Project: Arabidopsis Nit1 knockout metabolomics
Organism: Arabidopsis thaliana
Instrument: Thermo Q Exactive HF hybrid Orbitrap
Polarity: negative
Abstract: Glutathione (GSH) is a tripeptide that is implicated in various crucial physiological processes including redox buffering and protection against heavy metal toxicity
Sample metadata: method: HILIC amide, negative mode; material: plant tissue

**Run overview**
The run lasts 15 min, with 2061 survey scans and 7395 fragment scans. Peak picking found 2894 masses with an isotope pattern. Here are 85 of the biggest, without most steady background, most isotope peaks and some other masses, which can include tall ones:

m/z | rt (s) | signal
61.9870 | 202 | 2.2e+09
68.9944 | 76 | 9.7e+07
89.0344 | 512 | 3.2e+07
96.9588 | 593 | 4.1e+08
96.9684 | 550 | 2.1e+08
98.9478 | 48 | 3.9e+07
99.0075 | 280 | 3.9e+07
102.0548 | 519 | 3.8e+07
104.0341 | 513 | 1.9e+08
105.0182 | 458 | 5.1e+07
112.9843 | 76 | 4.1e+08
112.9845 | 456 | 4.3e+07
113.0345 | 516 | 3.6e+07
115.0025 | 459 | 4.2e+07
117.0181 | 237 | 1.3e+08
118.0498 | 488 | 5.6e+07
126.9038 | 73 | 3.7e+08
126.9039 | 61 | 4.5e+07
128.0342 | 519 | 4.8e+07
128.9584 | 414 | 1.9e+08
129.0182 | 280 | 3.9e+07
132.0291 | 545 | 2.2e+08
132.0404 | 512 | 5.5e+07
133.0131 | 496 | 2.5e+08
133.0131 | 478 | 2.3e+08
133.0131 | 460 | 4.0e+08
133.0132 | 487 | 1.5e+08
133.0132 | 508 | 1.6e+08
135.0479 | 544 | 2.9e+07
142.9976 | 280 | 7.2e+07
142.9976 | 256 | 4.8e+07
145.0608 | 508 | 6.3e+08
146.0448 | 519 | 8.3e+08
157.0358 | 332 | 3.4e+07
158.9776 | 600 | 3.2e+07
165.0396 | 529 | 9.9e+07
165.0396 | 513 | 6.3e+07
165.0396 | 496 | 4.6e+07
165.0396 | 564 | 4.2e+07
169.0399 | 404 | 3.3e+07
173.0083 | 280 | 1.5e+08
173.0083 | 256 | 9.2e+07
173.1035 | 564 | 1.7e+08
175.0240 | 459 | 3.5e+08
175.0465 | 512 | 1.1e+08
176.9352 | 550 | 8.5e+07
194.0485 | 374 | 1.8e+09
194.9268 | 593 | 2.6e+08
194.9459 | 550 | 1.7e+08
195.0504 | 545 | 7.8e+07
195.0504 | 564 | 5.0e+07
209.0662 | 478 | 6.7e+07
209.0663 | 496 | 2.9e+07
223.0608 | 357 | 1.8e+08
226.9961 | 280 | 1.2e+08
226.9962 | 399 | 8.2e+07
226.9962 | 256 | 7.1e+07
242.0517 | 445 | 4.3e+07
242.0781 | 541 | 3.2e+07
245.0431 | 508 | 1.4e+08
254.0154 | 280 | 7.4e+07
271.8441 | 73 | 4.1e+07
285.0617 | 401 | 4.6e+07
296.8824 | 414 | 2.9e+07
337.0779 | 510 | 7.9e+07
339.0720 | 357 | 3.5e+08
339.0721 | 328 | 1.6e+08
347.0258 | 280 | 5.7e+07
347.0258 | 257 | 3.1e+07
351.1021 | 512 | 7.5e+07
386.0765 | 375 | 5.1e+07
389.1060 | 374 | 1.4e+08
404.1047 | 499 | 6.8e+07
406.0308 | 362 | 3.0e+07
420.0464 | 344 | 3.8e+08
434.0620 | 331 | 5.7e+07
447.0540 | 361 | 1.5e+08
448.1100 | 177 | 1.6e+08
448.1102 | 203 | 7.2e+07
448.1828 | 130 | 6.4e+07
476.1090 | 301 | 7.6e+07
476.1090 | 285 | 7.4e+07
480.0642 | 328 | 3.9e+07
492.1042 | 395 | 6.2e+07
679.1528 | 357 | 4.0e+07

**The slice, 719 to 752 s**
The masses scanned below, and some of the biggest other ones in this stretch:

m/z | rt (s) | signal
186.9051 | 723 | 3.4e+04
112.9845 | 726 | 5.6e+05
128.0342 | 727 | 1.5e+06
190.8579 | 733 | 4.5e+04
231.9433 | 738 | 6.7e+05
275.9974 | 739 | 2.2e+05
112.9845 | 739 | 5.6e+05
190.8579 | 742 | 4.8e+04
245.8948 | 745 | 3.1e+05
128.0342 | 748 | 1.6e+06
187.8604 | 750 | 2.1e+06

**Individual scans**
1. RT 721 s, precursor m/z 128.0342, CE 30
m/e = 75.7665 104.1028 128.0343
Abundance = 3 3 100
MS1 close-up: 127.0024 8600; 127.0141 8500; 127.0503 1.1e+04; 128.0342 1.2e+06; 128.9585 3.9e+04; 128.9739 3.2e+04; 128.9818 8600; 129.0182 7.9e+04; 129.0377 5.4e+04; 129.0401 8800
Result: Ion formula C5H6NO3-; adduct and structure open. This scan alone may not settle the call.

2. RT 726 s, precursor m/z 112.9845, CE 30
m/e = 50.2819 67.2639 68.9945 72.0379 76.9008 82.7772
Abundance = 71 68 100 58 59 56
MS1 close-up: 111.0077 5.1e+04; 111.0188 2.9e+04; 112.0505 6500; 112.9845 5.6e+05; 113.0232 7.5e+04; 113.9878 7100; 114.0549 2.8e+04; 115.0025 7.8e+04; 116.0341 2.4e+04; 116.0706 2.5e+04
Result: Likely Trifluoroacetic acid, O=C(O)C(F)(F)F (C2HF3O2, [M-H]-). Some main peaks are unassigned, so the spectrum may be mixed.

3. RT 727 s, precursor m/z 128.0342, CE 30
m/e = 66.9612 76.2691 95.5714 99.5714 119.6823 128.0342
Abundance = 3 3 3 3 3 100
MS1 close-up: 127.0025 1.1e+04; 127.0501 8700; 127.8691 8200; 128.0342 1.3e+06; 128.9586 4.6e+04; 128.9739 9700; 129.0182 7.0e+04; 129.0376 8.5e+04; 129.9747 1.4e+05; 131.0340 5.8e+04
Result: Ion formula probably C5H6NO3-. This scan alone may not settle the call.

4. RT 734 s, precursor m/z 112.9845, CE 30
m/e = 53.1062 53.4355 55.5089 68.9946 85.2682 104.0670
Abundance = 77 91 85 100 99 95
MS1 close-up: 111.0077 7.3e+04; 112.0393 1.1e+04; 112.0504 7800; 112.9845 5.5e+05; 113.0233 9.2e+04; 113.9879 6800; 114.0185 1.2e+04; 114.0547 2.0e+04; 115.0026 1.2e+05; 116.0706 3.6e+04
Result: Ion formula probably C2F3O2-. This scan alone may not settle the call. Some main peaks are unassigned, so the spectrum may be mixed.

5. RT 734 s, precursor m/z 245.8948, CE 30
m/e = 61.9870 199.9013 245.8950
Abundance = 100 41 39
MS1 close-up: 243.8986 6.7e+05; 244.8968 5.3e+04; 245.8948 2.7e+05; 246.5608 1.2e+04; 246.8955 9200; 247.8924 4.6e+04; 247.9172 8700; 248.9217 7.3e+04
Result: Likely inorganic or metal-containing ion. This scan alone may not settle the call.

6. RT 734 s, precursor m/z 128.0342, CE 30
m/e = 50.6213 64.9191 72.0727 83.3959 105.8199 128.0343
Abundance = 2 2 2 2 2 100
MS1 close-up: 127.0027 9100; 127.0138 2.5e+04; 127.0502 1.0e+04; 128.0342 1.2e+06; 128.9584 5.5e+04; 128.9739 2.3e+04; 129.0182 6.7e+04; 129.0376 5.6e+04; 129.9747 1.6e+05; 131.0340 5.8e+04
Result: Ion formula probably C5H6NO3-. This scan alone may not settle the call.

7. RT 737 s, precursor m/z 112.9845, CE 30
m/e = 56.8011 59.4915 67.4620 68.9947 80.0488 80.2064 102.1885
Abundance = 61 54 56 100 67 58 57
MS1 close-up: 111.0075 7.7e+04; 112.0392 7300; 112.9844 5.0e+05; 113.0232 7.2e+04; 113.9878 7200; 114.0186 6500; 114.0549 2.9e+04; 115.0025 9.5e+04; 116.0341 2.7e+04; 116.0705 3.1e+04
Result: Ion formula probably C2F3O2-. This scan alone may not settle the call. Some main peaks are unassigned, so the spectrum may be mixed.

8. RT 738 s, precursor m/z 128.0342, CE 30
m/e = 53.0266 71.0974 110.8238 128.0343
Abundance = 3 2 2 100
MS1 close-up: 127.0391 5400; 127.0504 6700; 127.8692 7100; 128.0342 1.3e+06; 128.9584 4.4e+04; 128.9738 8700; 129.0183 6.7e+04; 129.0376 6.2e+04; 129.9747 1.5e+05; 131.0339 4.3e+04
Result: Ion formula probably C5H6NO3-. This scan alone may not settle the call.

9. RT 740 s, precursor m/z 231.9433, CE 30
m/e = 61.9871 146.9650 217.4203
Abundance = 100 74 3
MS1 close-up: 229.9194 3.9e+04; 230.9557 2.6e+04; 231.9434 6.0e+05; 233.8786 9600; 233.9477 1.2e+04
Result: Likely inorganic or metal-containing ion.

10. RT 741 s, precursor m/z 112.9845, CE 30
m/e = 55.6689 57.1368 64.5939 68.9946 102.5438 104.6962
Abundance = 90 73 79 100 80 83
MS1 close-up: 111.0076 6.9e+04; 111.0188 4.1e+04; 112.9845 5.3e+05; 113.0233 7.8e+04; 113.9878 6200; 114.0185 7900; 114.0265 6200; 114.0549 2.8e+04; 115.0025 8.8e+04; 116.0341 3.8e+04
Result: Ion formula C2F3O2-; adduct and structure open. This scan alone may not settle the call. Some main peaks are unassigned, so the spectrum may be mixed.

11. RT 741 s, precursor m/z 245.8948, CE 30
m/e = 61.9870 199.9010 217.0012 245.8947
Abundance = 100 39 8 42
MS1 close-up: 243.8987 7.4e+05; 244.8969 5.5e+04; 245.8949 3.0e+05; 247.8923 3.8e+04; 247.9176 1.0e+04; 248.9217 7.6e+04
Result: Likely inorganic or metal-containing ion. This scan alone may not settle the call.

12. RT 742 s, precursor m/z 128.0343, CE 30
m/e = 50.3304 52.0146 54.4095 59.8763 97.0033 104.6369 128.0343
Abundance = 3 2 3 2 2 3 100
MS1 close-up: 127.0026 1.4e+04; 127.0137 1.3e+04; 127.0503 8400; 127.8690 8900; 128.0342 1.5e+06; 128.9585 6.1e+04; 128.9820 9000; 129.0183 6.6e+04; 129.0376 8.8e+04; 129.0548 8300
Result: Ion formula probably C5H6NO3-. This scan alone may not settle the call.

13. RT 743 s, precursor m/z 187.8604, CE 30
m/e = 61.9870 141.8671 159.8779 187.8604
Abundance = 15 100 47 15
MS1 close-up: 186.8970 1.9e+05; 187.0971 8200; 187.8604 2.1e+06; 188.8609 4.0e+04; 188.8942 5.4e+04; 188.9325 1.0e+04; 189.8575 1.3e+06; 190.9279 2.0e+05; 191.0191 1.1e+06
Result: Likely inorganic or metal-containing ion.

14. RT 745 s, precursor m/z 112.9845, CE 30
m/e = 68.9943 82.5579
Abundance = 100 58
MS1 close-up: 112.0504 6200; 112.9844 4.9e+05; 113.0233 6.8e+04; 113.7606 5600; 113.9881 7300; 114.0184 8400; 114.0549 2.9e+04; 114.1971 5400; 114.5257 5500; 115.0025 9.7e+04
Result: Likely Trifluoroacetic acid, O=C(O)C(F)(F)F (C2HF3O2, [M-H]-). Likely class: Carboxylic acids and derivatives. This scan alone may not settle the call.
Assigned peaks: 68.9943 CF3-
Chance of each structure for C2HF3O2 [M-H]-: Trifluoroacetic acid, O=C(O)C(F)(F)F (0.77); not listed (0.23)

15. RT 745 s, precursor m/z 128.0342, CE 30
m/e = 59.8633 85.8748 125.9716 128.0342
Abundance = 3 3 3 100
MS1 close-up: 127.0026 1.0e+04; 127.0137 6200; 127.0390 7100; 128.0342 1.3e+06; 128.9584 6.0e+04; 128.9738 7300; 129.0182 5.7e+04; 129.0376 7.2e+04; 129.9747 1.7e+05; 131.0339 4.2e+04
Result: Ion formula probably C5H6NO3-. This scan alone may not settle the call.

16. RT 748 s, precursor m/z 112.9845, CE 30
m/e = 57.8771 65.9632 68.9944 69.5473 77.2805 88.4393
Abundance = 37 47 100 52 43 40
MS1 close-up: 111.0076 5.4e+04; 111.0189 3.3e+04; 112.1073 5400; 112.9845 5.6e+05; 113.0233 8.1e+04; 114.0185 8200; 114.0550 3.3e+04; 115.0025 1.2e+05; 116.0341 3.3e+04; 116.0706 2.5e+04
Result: Ion formula C2F3O2-; adduct and structure open. This scan alone may not settle the call. Some main peaks are unassigned, so the spectrum may be mixed.

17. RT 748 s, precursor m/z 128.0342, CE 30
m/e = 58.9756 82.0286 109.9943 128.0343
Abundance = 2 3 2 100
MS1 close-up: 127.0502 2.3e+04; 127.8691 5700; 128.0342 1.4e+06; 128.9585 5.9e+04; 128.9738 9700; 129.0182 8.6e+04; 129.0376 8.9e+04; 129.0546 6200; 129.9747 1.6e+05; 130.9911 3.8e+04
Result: Ion formula probably C5H6NO3-.

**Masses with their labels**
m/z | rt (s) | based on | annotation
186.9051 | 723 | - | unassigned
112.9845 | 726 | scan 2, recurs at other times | likely Trifluoroacetic acid, C2HF3O2 [M-H]- (the spectrum may be mixed), usually a lab contaminant (perhaps background, or a peak's tail)
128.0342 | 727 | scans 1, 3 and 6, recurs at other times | probably C5H6NO3- (perhaps background, or a peak's tail)
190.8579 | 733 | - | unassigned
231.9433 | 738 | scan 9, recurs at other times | probably an inorganic or metal-containing ion (perhaps background, or a peak's tail)
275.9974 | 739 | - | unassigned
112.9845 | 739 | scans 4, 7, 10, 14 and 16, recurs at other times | likely Trifluoroacetic acid, C2HF3O2 [M-H]-, usually a lab contaminant (perhaps background, or a peak's tail)
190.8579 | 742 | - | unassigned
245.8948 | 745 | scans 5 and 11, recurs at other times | probably an inorganic or metal-containing ion (perhaps background, or a peak's tail)
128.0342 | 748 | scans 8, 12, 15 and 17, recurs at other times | tentatively C5H6NO3- (perhaps background, or a peak's tail)
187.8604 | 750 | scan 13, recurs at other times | probably an inorganic or metal-containing ion (perhaps background, or a peak's tail)